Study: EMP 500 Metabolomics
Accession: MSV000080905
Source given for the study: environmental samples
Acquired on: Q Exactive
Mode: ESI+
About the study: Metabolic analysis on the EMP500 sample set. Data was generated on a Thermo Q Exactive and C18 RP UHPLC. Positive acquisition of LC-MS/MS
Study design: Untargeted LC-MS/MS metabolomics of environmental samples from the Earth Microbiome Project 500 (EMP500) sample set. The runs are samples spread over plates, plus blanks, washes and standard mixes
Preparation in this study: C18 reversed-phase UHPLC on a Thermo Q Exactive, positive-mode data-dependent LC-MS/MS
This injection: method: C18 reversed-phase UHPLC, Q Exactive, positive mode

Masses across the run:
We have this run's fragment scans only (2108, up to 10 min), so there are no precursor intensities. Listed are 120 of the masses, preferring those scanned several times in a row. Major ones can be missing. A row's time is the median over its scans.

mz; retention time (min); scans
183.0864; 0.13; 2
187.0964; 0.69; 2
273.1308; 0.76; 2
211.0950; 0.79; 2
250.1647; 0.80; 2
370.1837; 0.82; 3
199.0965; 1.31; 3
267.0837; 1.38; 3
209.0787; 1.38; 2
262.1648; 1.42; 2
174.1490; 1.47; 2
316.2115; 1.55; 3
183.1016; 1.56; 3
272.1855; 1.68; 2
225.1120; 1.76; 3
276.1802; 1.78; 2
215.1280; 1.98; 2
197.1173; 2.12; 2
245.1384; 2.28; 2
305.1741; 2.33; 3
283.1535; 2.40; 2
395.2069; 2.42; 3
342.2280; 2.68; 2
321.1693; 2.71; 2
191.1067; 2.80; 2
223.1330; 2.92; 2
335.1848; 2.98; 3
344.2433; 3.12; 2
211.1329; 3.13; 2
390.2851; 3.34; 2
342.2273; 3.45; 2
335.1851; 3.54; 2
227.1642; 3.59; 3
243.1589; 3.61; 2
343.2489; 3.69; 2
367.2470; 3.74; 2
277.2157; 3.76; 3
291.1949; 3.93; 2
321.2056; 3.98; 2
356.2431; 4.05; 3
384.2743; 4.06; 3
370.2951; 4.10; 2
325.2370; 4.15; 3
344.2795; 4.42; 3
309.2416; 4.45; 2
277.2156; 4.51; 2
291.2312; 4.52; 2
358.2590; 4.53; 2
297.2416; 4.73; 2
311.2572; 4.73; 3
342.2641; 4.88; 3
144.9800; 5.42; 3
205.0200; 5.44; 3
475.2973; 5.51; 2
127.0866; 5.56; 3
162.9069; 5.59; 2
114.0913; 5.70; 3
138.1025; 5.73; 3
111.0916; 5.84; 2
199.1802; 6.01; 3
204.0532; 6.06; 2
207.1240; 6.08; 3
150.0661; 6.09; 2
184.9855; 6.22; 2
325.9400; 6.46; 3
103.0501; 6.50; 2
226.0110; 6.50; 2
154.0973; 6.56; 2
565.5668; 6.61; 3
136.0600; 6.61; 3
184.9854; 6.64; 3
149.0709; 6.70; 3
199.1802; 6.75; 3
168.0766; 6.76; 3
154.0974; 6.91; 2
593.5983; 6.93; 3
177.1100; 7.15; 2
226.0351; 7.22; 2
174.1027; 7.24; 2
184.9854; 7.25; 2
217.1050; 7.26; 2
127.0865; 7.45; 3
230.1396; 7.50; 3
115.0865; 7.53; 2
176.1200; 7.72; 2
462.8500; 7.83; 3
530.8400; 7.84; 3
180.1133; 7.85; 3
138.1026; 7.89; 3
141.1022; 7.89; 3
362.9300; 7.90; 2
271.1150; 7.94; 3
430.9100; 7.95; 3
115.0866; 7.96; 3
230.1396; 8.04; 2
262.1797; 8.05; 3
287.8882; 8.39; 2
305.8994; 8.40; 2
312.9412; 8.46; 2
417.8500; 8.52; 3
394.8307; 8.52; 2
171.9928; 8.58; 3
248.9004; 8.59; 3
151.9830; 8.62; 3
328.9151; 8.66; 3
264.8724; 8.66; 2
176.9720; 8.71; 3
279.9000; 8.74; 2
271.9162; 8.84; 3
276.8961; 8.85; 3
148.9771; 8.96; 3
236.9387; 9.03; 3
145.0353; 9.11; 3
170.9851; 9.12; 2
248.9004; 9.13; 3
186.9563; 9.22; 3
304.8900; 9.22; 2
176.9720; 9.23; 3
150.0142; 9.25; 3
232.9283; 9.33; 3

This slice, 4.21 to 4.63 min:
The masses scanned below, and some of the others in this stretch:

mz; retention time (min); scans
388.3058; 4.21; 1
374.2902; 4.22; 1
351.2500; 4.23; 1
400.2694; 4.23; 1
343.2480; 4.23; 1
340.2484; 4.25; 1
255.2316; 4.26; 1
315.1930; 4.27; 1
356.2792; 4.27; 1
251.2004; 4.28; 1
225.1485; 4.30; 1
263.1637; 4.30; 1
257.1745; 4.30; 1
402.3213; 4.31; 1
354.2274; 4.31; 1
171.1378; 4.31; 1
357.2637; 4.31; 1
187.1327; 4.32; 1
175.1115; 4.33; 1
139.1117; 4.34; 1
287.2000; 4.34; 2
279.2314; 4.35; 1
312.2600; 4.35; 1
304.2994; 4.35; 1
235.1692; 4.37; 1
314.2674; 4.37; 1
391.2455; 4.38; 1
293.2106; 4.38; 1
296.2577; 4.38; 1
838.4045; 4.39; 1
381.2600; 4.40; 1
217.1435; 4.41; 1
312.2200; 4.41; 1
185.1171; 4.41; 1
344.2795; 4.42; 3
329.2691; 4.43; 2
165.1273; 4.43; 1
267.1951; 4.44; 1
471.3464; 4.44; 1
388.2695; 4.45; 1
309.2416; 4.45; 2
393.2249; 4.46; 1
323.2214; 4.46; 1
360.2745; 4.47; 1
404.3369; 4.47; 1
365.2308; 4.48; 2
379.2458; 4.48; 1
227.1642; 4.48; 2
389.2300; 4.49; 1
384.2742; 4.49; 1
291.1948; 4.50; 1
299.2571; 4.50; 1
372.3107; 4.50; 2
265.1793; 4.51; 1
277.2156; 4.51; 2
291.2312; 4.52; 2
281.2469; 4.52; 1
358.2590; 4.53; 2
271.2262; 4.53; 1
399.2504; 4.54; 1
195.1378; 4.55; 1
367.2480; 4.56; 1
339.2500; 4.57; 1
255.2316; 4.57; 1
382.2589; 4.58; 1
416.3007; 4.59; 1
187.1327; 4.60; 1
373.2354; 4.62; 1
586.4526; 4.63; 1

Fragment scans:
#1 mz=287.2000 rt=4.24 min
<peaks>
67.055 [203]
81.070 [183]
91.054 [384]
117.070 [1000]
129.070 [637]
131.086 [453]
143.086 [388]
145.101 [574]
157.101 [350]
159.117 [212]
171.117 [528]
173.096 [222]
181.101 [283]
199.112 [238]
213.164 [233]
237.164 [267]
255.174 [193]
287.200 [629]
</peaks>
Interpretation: Composition C19H27O2+; not identified further. (p = 1.00).
Peaks: m/z 67.055 C5H7+ | m/z 81.070 C6H9+ | m/z 91.054 C7H7+ | m/z 117.070 C9H9+ | m/z 129.070 C10H9+ | m/z 131.086 C10H11+ | m/z 143.086 C11H11+ | m/z 145.101 C11H13+ | m/z 157.101 C12H13+ | m/z 159.117 C12H15+ | m/z 171.117 C13H15+ | m/z 173.096 C12H13O+ | m/z 199.112 C14H15O+ | m/z 213.164 C16H21+ | m/z 237.164 C18H21+ | m/z 255.174 C18H23O+ | m/z 287.200 C19H27O2+ precursor

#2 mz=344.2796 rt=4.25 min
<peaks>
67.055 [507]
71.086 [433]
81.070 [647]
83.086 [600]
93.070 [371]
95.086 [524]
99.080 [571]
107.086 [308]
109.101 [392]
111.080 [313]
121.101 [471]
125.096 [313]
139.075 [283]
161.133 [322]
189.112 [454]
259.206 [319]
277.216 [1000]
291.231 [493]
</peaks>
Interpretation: Ion C19H38NO4+, likely [M+NH4]+ of C19H34O4; structure open. (p = 0.93).
Peaks: m/z 67.055 C5H7+ | m/z 71.086 C5H11+ | m/z 81.070 C6H9+ | m/z 83.086 C6H11+ | m/z 93.070 C7H9+ | m/z 95.086 C7H11+ | m/z 99.080 C6H11O+ | m/z 107.086 C8H11+ | m/z 109.101 C8H13+ | m/z 111.080 C7H11O+ | m/z 121.101 C9H13+ | m/z 125.096 C8H13O+ | m/z 139.075 C8H11O2+ | m/z 161.133 C12H17+ | m/z 189.112 C9H17O4+ | m/z 259.206 C18H27O+ | m/z 277.216 C18H29O2+ | m/z 291.231 C19H31O2+

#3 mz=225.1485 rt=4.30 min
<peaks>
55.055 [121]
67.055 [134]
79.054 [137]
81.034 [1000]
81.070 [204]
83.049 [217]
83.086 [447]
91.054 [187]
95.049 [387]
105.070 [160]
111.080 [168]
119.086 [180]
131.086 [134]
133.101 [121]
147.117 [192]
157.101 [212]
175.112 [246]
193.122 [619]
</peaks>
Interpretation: Composition C13H21O3+; not identified further. (p = 1.00).
Peaks: m/z 55.055 C4H7+ | m/z 67.055 C5H7+ | m/z 79.054 C6H7+ | m/z 81.034 C5H5O+ | m/z 81.070 C6H9+ | m/z 83.049 C5H7O+ | m/z 83.086 C6H11+ | m/z 91.054 C7H7+ | m/z 95.049 C6H7O+ | m/z 105.070 C8H9+ | m/z 111.080 C7H11O+ | m/z 119.086 C9H11+ | m/z 131.086 C10H11+ | m/z 133.101 C10H13+ | m/z 147.117 C11H15+ | m/z 157.101 C12H13+ | m/z 175.112 C12H15O+ | m/z 193.122 C12H17O2+

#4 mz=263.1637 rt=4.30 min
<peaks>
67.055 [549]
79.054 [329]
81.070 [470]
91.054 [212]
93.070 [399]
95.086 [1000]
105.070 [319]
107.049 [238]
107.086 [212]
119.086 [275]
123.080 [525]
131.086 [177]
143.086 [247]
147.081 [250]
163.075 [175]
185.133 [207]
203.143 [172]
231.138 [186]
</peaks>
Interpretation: Tentative composition C14H24NaO3+. (p = 0.88).
Peaks: m/z 67.055 C5H7+ | m/z 79.054 C6H7+ | m/z 81.070 C6H9+ | m/z 91.054 C7H7+ | m/z 93.070 C7H9+ | m/z 95.086 C7H11+ | m/z 105.070 C8H9+ | m/z 107.049 C7H7O+ | m/z 107.086 C8H11+ | m/z 119.086 C9H11+ | m/z 123.080 C8H11O+ | m/z 131.086 C10H11+ | m/z 143.086 C11H11+ | m/z 185.133 C14H17+ | m/z 203.143 C14H19O+

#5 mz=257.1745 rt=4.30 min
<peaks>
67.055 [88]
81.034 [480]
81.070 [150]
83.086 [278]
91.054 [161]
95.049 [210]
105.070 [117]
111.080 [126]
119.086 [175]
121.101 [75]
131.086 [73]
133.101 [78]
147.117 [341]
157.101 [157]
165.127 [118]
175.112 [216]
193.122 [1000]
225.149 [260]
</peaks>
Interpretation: Ion C14H25O4+, likely [M+H]+ of C14H24O4; structure open. (p = 0.92).
Peaks: m/z 67.055 C5H7+ | m/z 81.034 C5H5O+ | m/z 81.070 C6H9+ | m/z 83.086 C6H11+ | m/z 91.054 C7H7+ | m/z 95.049 C6H7O+ | m/z 105.070 C8H9+ | m/z 111.080 C7H11O+ | m/z 119.086 C9H11+ | m/z 121.101 C9H13+ | m/z 131.086 C10H11+ | m/z 133.101 C10H13+ | m/z 147.117 C11H15+ | m/z 157.101 C12H13+ | m/z 165.127 C11H17O+ | m/z 175.112 C12H15O+ | m/z 193.122 C12H17O2+ | m/z 225.149 C13H21O3+

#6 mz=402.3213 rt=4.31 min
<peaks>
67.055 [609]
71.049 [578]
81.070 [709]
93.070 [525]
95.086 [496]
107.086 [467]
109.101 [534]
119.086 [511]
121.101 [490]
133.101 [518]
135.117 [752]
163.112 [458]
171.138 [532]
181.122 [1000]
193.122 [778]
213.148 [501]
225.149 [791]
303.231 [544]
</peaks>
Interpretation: Candidate ion formulas, none certain: C22H44NO5+ 0.76. Under C22H44NO5+: assigned ions: 303.231 C20H31O2+, 213.148 C12H21O3+, 193.122 C12H17O2+, 181.122 C11H17O2+, 171.138 C10H19O2+, 163.112 C11H15O+, 135.117 C10H15+, 133.101 C10H13+, 121.101 C9H13+, 119.086 C9H11+, 109.101 C8H13+, 107.086 C8H11+, 95.086 C7H11+, 93.070 C7H9+, 81.070 C6H9+, 71.049 C4H7O+, 67.055 C5H7+.

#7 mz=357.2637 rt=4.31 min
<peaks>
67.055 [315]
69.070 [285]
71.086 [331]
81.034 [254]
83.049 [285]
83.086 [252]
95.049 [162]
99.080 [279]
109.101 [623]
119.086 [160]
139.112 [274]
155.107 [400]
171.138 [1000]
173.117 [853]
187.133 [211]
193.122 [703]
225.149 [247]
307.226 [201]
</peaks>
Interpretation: Candidate ion formulas, none certain: C20H37O5+ 0.76. The first would be C20H36O5 as [M+H]+. Under C20H37O5+: fragment formulas: 307.226 C19H31O3+, 225.149 C13H21O3+, 193.122 C12H17O2+, 187.133 C10H19O3+, 173.117 C9H17O3+, 171.138 C10H19O2+, 155.107 C9H15O2+, 139.112 C9H15O+, 119.086 C9H11+, 109.101 C8H13+, 99.080 C6H11O+, 95.049 C6H7O+, 83.086 C6H11+, 83.049 C5H7O+, 81.034 C5H5O+, 71.086 C5H11+, 69.070 C5H9+, 67.055 C5H7+.

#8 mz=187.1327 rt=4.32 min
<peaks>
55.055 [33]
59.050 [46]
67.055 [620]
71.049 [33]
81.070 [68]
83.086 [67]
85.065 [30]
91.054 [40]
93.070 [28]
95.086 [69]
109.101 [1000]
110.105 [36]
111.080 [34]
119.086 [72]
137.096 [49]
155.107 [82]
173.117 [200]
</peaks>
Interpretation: Ion C10H19O3+, likely [M+H]+ of C10H18O3; structure open. (p = 0.99).
Ranked candidates for C10H18O3 [M+H]+: Methyl 9-oxononanoate, COC(=O)CCCCCCCC=O, p=0.33 | none of these, p=0.67
Peaks: m/z 59.050 C3H7O+ | m/z 67.055 C5H7+ | m/z 81.070 C6H9+ | m/z 83.086 C6H11+ | m/z 95.086 C7H11+ | m/z 109.101 C8H13+ | m/z 119.086 C9H11+ | m/z 137.096 C9H13O+ | m/z 155.107 C9H15O2+ | m/z 173.117 C9H17O3+

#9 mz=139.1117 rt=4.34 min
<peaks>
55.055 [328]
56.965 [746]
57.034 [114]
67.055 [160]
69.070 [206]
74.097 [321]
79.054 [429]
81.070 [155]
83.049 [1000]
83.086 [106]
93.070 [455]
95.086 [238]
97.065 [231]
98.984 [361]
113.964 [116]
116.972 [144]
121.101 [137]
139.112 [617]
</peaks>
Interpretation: Ion C9H15O+, likely [M+H]+ of C9H14O; structure open. (p = 0.71).
Ranked candidates for C9H14O [M+H]+: 2,4-Nonadienal, CCCCC=CC=CC=O, p=0.28 | 7-methylocta-2,4-dienal, CC(C)CC=CC=CC=O, p=0.03 | none of these, p=0.69
Peaks: m/z 55.055 C4H7+ | m/z 57.034 C3H5O+ | m/z 67.055 C5H7+ | m/z 69.070 C5H9+ | m/z 79.054 C6H7+ | m/z 81.070 C6H9+ | m/z 83.049 C5H7O+ | m/z 83.086 C6H11+ | m/z 93.070 C7H9+ | m/z 95.086 C7H11+ | m/z 97.065 C6H9O+ | m/z 121.101 C9H13+ | m/z 139.112 C9H15O+ precursor

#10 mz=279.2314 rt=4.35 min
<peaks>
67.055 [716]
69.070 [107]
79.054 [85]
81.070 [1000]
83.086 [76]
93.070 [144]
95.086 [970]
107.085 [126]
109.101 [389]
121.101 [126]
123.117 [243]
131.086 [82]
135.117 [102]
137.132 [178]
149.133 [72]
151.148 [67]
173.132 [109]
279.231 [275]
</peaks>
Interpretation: Composition C18H31O2+; not identified further. (p = 1.00). Class: Fatty Acyls.
Peaks: m/z 67.055 C5H7+ | m/z 69.070 C5H9+ | m/z 79.054 C6H7+ | m/z 81.070 C6H9+ | m/z 83.086 C6H11+ | m/z 93.070 C7H9+ | m/z 95.086 C7H11+ | m/z 107.085 C8H11+ | m/z 109.101 C8H13+ | m/z 121.101 C9H13+ | m/z 123.117 C9H15+ | m/z 131.086 C10H11+ | m/z 135.117 C10H15+ | m/z 137.132 C10H17+ | m/z 149.133 C11H17+ | m/z 151.148 C11H19+ | m/z 279.231 C18H31O2+ precursor

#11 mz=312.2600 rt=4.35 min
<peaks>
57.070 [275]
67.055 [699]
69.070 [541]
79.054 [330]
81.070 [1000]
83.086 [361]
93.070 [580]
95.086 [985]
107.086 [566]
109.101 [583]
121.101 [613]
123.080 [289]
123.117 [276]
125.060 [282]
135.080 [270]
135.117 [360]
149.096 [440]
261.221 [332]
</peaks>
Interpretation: Tentative composition C19H35O3+. What was isolated is the M+1 isotope of that ion. (p = 0.59)

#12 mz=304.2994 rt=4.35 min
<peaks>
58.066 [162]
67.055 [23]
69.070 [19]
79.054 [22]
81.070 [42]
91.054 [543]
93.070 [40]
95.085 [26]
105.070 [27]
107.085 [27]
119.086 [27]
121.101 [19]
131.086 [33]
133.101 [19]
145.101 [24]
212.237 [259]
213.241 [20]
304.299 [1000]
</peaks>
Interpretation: Tentatively Benzododecinium, CCCCCCCCCCCC[N+](C)(C)Cc1ccccc1 or a related isomer (C21H38N, [M]+). (p = 0.66). Class: Benzene and substituted derivatives.
Peaks: m/z 58.066 C3H8N+ | m/z 67.055 C5H7+ | m/z 79.054 C6H7+ | m/z 81.070 C6H9+ | m/z 91.054 C7H7+ | m/z 93.070 C7H9+ | m/z 95.085 C7H11+ | m/z 105.070 C8H9+ | m/z 107.085 C8H11+ | m/z 119.086 C9H11+ | m/z 131.086 C10H11+ | m/z 145.101 C11H13+ | m/z 212.237 C14H30N+ | m/z 304.299 C21H38N+ precursor

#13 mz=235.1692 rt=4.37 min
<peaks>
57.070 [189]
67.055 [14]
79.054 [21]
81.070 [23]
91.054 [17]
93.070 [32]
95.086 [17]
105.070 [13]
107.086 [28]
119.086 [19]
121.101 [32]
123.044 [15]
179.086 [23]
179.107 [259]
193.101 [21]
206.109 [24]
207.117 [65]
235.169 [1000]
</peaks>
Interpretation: Composition C15H23O2+; not identified further. A better scan would help confirm this. (p = 0.98).
Ranked candidates for C15H22O2 [M+H]+: 3,5-Ditert-butyl-4-hydroxybenzaldehyde, CC(C)(C)c1cc(C=O)cc(C(C)(C)C)c1O, p=0.11 | 3,5-Di-tert-butylsalicylaldehyde, CC(C)(C)c1cc(C=O)c(O)c(C(C)(C)C)c1, p=0.03 | none of these, p=0.86
Peaks: m/z 57.070 C4H9+ | m/z 67.055 C5H7+ | m/z 79.054 C6H7+ | m/z 81.070 C6H9+ | m/z 91.054 C7H7+ | m/z 93.070 C7H9+ | m/z 95.086 C7H11+ | m/z 105.070 C8H9+ | m/z 107.086 C8H11+ | m/z 119.086 C9H11+ | m/z 121.101 C9H13+ | m/z 123.044 C7H7O2+ | m/z 179.107 C11H15O2+ | m/z 235.169 C15H23O2+ precursor

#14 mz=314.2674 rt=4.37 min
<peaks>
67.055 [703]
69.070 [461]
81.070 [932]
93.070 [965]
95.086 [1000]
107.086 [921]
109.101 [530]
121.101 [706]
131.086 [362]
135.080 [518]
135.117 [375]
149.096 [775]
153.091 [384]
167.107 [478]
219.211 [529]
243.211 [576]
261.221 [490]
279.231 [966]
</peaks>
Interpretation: Ion C18H36NO3+, likely [M+NH4]+ of C18H32O3; structure open. (p = 0.99).
Peaks: m/z 67.055 C5H7+ | m/z 69.070 C5H9+ | m/z 81.070 C6H9+ | m/z 93.070 C7H9+ | m/z 95.086 C7H11+ | m/z 107.086 C8H11+ | m/z 109.101 C8H13+ | m/z 121.101 C9H13+ | m/z 131.086 C10H11+ | m/z 135.080 C9H11O+ | m/z 135.117 C10H15+ | m/z 149.096 C10H13O+ | m/z 153.091 C9H13O2+ | m/z 167.107 C10H15O2+ | m/z 219.211 C16H27+ | m/z 243.211 C18H27+ | m/z 261.221 C18H29O+ | m/z 279.231 C18H31O2+

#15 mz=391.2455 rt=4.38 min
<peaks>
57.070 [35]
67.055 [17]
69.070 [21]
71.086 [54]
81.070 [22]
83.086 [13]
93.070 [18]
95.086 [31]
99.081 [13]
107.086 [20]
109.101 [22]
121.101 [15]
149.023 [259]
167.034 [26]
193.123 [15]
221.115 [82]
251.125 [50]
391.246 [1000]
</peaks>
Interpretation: Tentative composition C21H36NaO5+. (p = 0.57).
Peaks: m/z 57.070 C4H9+ | m/z 67.055 C5H7+ | m/z 69.070 C5H9+ | m/z 71.086 C5H11+ | m/z 81.070 C6H9+ | m/z 83.086 C6H11+ | m/z 93.070 C7H9+ | m/z 95.086 C7H11+ | m/z 99.081 C6H11O+ | m/z 107.086 C8H11+ | m/z 109.101 C8H13+ | m/z 121.101 C9H13+ | m/z 149.023 C8H5O3+ | m/z 167.034 C8H7O4+ | m/z 193.123 C12H17O2+ | m/z 221.115 C11H18NaO3+ | m/z 251.125 C12H20NaO4+ | m/z 391.246 C21H36NaO5+ precursor

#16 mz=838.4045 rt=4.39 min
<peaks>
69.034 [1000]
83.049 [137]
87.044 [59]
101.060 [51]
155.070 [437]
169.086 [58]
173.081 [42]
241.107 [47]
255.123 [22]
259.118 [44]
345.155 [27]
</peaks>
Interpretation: Ion C38H64NO19+, likely [M+NH4]+ of C38H60O19; structure open. (p = 0.76).
Ranked candidates for C38H60O19 [M+NH4]+: CCOC(=O)CC(C)OC(=O)CC(C)OC(=O)CC(C)OC(=O)CC(C)OC(=O)CC(C)OC(=O)CC(C)OC(=O)CC(C)OC(=O)CC(C)OC(=O)CC(C)O (in silico), p=0.15 | none of these, p=0.85
Peaks: m/z 69.034 C4H5O+ | m/z 83.049 C5H7O+ | m/z 87.044 C4H7O2+ | m/z 101.060 C5H9O2+ | m/z 155.070 C8H11O3+ | m/z 169.086 C9H13O3+ | m/z 173.081 C8H13O4+ | m/z 241.107 C12H17O5+ | m/z 259.118 C12H19O6+

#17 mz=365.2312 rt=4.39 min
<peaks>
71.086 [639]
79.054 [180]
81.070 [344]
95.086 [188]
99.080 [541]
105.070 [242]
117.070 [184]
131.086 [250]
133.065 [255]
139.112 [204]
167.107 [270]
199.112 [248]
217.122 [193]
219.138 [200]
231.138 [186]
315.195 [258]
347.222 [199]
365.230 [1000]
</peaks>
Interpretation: Composition C21H33O5+; not identified further. (p = 0.99).
Ranked candidates for C21H32O5 [M+H]+: CCCCCC(=O)C=CC1C(O)CC(=O)C1CC=CCCCC(=O)OC, p=0.32 | none of these, p=0.68
Peaks: m/z 71.086 C5H11+ | m/z 79.054 C6H7+ | m/z 81.070 C6H9+ | m/z 95.086 C7H11+ | m/z 99.080 C6H11O+ | m/z 105.070 C8H9+ | m/z 117.070 C9H9+ | m/z 131.086 C10H11+ | m/z 133.065 C9H9O+ | m/z 139.112 C9H15O+ | m/z 167.107 C10H15O2+ | m/z 199.112 C14H15O+ | m/z 217.122 C14H17O2+ | m/z 219.138 C14H19O2+ | m/z 231.138 C15H19O2+ | m/z 315.195 C20H27O3+ | m/z 347.222 C21H31O4+ | m/z 365.230 C21H33O5+ precursor

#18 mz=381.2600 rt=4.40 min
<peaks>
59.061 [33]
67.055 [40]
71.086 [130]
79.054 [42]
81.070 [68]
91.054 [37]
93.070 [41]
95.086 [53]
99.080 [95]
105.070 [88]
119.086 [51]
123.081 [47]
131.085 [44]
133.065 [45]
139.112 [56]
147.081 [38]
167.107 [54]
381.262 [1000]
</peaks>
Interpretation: Tentative composition C20H38NaO5+. Another ion of the same compound would help confirm this. (p = 0.69).
Peaks: m/z 67.055 C5H7+ | m/z 71.086 C5H11+ | m/z 79.054 C6H7+ | m/z 81.070 C6H9+ | m/z 91.054 C7H7+ | m/z 93.070 C7H9+ | m/z 95.086 C7H11+ | m/z 99.080 C6H11O+ | m/z 105.070 C8H9+ | m/z 119.086 C9H11+ | m/z 123.081 C8H11O+ | m/z 131.085 C10H11+ | m/z 133.065 C9H9O+ | m/z 139.112 C9H15O+ | m/z 147.081 C10H11O+ | m/z 167.107 C10H15O2+ | m/z 381.262 C20H38NaO5+ precursor

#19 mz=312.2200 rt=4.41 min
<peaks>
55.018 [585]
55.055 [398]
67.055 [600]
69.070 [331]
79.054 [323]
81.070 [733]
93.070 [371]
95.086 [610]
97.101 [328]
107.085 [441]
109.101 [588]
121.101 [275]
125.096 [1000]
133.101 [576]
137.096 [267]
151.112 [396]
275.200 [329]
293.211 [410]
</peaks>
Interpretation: By mass alone: 133.101 C10H13+, 121.101 C9H13+, 109.101 C8H13+, 107.085 C8H11+, 97.101 C7H13+, 95.086 C7H11+, 93.070 C7H9+, 81.070 C6H9+, 79.054 C6H7+, 69.070 C5H9+, 67.055 C5H7+, 55.055 C4H7+, 55.018 C3H3O+.

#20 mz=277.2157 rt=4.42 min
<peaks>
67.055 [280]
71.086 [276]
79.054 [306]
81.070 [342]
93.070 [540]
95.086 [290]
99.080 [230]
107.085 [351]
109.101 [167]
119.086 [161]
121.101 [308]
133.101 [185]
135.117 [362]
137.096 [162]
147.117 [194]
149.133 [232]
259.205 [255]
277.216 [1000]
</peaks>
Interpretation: Composition C18H29O2+; not identified further. May be an in-source fragment. (p = 1.00).
Peaks: m/z 67.055 C5H7+ | m/z 71.086 C5H11+ | m/z 79.054 C6H7+ | m/z 81.070 C6H9+ | m/z 93.070 C7H9+ | m/z 95.086 C7H11+ | m/z 99.080 C6H11O+ | m/z 107.085 C8H11+ | m/z 109.101 C8H13+ | m/z 119.086 C9H11+ | m/z 121.101 C9H13+ | m/z 133.101 C10H13+ | m/z 135.117 C10H15+ | m/z 137.096 C9H13O+ | m/z 147.117 C11H15+ | m/z 149.133 C11H17+ | m/z 259.205 C18H27O+ | m/z 277.216 C18H29O2+ precursor

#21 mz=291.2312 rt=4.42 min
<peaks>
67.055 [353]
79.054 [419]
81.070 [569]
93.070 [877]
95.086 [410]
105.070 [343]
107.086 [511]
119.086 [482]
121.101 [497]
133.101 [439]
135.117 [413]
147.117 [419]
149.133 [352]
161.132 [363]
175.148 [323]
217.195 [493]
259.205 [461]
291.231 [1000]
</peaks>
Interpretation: Composition C19H31O2+; not identified further. (p = 1.00). Class: Fatty Acyls.
Peaks: m/z 67.055 C5H7+ | m/z 79.054 C6H7+ | m/z 81.070 C6H9+ | m/z 93.070 C7H9+ | m/z 95.086 C7H11+ | m/z 105.070 C8H9+ | m/z 107.086 C8H11+ | m/z 119.086 C9H11+ | m/z 121.101 C9H13+ | m/z 133.101 C10H13+ | m/z 135.117 C10H15+ | m/z 147.117 C11H15+ | m/z 149.133 C11H17+ | m/z 161.132 C12H17+ | m/z 175.148 C13H19+ | m/z 217.195 C16H25+ | m/z 259.205 C18H27O+ | m/z 291.231 C19H31O2+ precursor

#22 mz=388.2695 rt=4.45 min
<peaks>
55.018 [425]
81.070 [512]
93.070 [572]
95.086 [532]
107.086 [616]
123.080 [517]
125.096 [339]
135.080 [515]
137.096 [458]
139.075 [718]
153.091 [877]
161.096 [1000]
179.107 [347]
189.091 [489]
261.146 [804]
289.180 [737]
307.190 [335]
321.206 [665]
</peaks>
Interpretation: By mass alone: 107.086 C8H11+, 95.086 C7H11+, 93.070 C7H9+, 81.070 C6H9+, 55.018 C3H3O+.

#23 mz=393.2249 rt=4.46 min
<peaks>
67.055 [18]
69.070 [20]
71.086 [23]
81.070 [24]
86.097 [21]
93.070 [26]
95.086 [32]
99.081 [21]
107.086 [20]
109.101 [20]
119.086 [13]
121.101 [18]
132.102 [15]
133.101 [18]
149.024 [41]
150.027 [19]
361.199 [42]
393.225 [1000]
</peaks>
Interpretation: Losses from the precursor: CH4O to 361.199. By mass alone: 133.101 C10H13+, 121.101 C9H13+, 119.086 C9H11+, 109.101 C8H13+, 107.086 C8H11+, 95.086 C7H11+, 93.070 C7H9+, 86.097 C5H12N+, 81.070 C6H9+, 71.086 C5H11+, 69.070 C5H9+, 67.055 C5H7+. Commonly read as 86.097 (leucine or isoleucine immonium), though other structures fit.

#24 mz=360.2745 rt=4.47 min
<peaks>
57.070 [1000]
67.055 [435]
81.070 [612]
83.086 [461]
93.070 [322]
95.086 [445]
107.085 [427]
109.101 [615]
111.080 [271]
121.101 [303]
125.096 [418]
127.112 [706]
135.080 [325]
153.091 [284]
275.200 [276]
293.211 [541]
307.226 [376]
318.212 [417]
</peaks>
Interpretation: Ion C19H38NO5+, likely [M+NH4]+ of C19H34O5; structure open. (p = 1.00). Class: Fatty Acyls.
Peaks: m/z 57.070 C4H9+ | m/z 67.055 C5H7+ | m/z 81.070 C6H9+ | m/z 83.086 C6H11+ | m/z 93.070 C7H9+ | m/z 95.086 C7H11+ | m/z 107.085 C8H11+ | m/z 109.101 C8H13+ | m/z 111.080 C7H11O+ | m/z 121.101 C9H13+ | m/z 125.096 C8H13O+ | m/z 127.112 C8H15O+ | m/z 135.080 C9H11O+ | m/z 153.091 C9H13O2+ | m/z 275.200 C18H27O2+ | m/z 293.211 C18H29O3+ | m/z 307.226 C19H31O3+

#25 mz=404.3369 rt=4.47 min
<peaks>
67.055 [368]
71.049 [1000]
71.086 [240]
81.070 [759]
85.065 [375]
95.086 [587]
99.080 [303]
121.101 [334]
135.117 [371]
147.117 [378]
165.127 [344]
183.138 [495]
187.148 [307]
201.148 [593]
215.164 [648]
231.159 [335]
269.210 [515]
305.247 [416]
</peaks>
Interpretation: Candidate ion formulas, none certain: C22H46NO5+ 0.70. The first would be C22H42O5 as [M+NH4]+. Under C22H46NO5+: peaks explained: 305.247 C20H33O2+, 231.159 C12H23O4+, 215.164 C12H23O3+, 201.148 C11H21O3+, 187.148 C14H19+, 183.138 C11H19O2+, 165.127 C11H17O+, 147.117 C11H15+, 135.117 C10H15+, 121.101 C9H13+, 99.080 C6H11O+, 95.086 C7H11+, 85.065 C5H9O+, 81.070 C6H9+, 71.086 C5H11+, 71.049 C4H7O+, 67.055 C5H7+.

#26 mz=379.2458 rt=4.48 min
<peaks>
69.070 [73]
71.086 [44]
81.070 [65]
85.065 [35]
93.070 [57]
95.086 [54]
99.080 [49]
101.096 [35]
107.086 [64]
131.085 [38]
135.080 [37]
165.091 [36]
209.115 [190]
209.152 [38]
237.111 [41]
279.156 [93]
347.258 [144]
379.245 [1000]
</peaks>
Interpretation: Ion C22H35O5+, likely [M+H]+ of C22H34O5; structure open. A better scan would help confirm this. (p = 0.74).
Peaks: m/z 69.070 C5H9+ | m/z 71.086 C5H11+ | m/z 81.070 C6H9+ | m/z 85.065 C5H9O+ | m/z 93.070 C7H9+ | m/z 95.086 C7H11+ | m/z 99.080 C6H11O+ | m/z 101.096 C6H13O+ | m/z 107.086 C8H11+ | m/z 131.085 C10H11+ | m/z 135.080 C9H11O+ | m/z 165.091 C10H13O2+ | m/z 237.111 C13H17O4+ | m/z 379.245 C22H35O5+ precursor

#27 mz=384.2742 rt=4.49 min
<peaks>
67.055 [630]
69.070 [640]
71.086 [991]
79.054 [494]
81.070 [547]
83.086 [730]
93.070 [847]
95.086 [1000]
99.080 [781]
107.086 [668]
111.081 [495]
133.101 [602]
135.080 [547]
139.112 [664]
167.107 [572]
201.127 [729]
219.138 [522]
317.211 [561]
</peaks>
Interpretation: Ion C21H38NO5+, likely [M+NH4]+ of C21H34O5; structure open. (p = 0.98).
Peaks: m/z 67.055 C5H7+ | m/z 69.070 C5H9+ | m/z 71.086 C5H11+ | m/z 79.054 C6H7+ | m/z 81.070 C6H9+ | m/z 83.086 C6H11+ | m/z 93.070 C7H9+ | m/z 95.086 C7H11+ | m/z 99.080 C6H11O+ | m/z 107.086 C8H11+ | m/z 111.081 C7H11O+ | m/z 133.101 C10H13+ | m/z 135.080 C9H11O+ | m/z 139.112 C9H15O+ | m/z 167.107 C10H15O2+ | m/z 201.127 C14H17O+ | m/z 317.211 C20H29O3+

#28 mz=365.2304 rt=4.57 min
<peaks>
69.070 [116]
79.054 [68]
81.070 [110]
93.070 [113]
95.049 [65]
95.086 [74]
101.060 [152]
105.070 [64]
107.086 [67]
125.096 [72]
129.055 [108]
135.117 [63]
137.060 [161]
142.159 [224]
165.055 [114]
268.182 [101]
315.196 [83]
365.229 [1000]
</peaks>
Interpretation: Appears at about the same time as scan 24, and together they fit one molecule, C19H34O5, as [M+NH4]+ there and [M+Na]+ here. Going by this scan only: By mass alone: 142.159 C9H20N+, 135.117 C10H15+, 107.086 C8H11+, 105.070 C8H9+, 95.086 C7H11+, 93.070 C7H9+, 81.070 C6H9+, 79.054 C6H7+, 69.070 C5H9+.

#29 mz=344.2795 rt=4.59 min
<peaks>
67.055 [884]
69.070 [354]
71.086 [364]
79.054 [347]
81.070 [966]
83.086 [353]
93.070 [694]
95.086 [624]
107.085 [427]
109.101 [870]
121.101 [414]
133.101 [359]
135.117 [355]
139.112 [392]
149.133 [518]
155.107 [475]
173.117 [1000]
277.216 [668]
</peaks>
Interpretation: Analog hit: 14-(hydroxymethyl)-5,9-dimethyltetracyclo[11.2.1.0,.0,]hexadecan-5-ol | CC1(O)CCCC2(C)C1CCC13CC(CO)C(CCC12)C3 | [M+NH4]+ | delta +34.0055 | +H2O2. That gives C19H34O4 ([M+NH4]+). The scaffold is a hypothesis.
Peaks: m/z 67.055 C5H7+ | m/z 69.070 C5H9+ | m/z 71.086 C5H11+ | m/z 79.054 C6H7+ | m/z 81.070 C6H9+ | m/z 83.086 C6H11+ | m/z 93.070 C7H9+ | m/z 95.086 C7H11+ | m/z 107.085 C8H11+ | m/z 109.101 C8H13+ | m/z 121.101 C9H13+ | m/z 133.101 C10H13+ | m/z 135.117 C10H15+ | m/z 155.107 C9H15O2+

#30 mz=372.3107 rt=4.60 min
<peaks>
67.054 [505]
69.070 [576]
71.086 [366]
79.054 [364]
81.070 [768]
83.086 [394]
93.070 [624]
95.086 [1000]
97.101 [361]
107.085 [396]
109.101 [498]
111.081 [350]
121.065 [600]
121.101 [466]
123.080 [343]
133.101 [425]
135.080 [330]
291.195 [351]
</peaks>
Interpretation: Ion C21H42NO4+, likely [M+NH4]+ of C21H38O4; structure open. (p = 0.78).
Peaks: m/z 67.054 C5H7+ | m/z 69.070 C5H9+ | m/z 71.086 C5H11+ | m/z 79.054 C6H7+ | m/z 81.070 C6H9+ | m/z 83.086 C6H11+ | m/z 93.070 C7H9+ | m/z 95.086 C7H11+ | m/z 97.101 C7H13+ | m/z 107.085 C8H11+ | m/z 109.101 C8H13+ | m/z 111.081 C7H11O+ | m/z 121.065 C8H9O+ | m/z 121.101 C9H13+ | m/z 123.080 C8H11O+ | m/z 133.101 C10H13+ | m/z 135.080 C9H11O+

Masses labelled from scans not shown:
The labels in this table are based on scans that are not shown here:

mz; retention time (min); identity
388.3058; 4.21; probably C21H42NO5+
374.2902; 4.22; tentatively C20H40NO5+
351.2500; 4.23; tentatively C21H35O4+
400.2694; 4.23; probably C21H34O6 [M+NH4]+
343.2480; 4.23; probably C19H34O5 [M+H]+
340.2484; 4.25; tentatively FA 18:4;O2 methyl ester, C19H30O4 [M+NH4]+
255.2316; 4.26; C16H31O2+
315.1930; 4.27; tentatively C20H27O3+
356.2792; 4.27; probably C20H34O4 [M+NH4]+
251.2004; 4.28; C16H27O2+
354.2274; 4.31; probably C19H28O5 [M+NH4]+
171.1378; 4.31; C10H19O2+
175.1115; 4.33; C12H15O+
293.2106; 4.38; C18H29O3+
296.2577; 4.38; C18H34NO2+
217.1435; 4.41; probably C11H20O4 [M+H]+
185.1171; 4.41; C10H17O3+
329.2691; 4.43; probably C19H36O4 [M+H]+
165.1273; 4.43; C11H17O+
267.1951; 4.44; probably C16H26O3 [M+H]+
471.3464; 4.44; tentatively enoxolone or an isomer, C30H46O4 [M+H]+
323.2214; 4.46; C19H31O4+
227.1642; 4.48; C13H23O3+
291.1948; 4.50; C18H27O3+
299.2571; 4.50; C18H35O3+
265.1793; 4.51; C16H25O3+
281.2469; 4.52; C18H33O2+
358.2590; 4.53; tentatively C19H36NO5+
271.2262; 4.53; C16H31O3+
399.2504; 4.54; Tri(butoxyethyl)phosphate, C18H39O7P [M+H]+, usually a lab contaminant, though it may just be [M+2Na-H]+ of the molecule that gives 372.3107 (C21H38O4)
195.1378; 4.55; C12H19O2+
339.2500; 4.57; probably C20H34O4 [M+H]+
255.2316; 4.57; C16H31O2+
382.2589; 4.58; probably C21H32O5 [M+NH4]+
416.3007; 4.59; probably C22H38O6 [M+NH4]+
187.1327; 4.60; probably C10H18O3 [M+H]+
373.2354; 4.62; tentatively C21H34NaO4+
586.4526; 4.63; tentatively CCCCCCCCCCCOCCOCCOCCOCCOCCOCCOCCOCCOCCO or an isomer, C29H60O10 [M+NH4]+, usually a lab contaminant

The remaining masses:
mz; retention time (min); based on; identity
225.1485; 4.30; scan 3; C13H21O3+
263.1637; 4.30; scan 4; tentatively C14H24NaO3+
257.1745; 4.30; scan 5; probably C14H24O4 [M+H]+
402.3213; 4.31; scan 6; unknown
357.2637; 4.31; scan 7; unknown
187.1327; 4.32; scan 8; probably C10H18O3 [M+H]+
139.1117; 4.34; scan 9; probably C9H14O [M+H]+
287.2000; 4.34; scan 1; C19H27O2+
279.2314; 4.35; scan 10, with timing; probably [M+H-H2O]+ of the molecule that gives 314.2674 (C18H32O3)
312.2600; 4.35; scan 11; perhaps an isotope peak of C19H35O3+
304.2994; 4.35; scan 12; tentatively Benzododecinium or an isomer, C21H38N [M]+, usually a lab contaminant
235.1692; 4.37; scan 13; probably C15H23O2+
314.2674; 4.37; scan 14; probably C18H32O3 [M+NH4]+
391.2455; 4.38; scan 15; tentatively C21H36NaO5+
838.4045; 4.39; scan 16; probably C38H60O19 [M+NH4]+
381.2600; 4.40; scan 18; tentatively C20H38NaO5+
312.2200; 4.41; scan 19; unknown
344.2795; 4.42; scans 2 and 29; probably C19H34O4 [M+NH4]+
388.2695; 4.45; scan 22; unknown
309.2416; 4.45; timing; probably [M+H-H2O]+ of the molecule that gives 344.2795 (C19H34O4)
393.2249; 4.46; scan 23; unknown
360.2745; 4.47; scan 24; probably C19H34O5 [M+NH4]+
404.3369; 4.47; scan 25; unknown
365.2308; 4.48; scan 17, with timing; C21H33O5+, though it may just be [M+Na]+ of the molecule that gives 360.2745 (C19H34O5)
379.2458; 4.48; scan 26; probably C22H34O5 [M+H]+
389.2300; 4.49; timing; probably [M+Na]+ of the molecule that gives 384.2742 (C21H34O5)
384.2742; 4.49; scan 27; probably C21H34O5 [M+NH4]+
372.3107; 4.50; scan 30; probably C21H38O4 [M+NH4]+
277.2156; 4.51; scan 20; C18H29O2+
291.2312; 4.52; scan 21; C19H31O2+
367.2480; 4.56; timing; probably [M+H]+ of the molecule that gives 384.2742 (C21H34O5)

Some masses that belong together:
- At 4.37 min, 2 masses probably come from one molecule, C18H32O3: 314.2674 [M+NH4]+ and 279.2314 [M+H-H2O]+.
- At 4.42 min, 2 masses probably come from one molecule, C19H34O4: 344.2795 [M+NH4]+ and 309.2416 [M+H-H2O]+.
- At 4.49 min, 3 masses probably come from one molecule, C21H34O5: 384.2742 [M+NH4]+, 367.2480 [M+H]+ and 389.2300 [M+Na]+.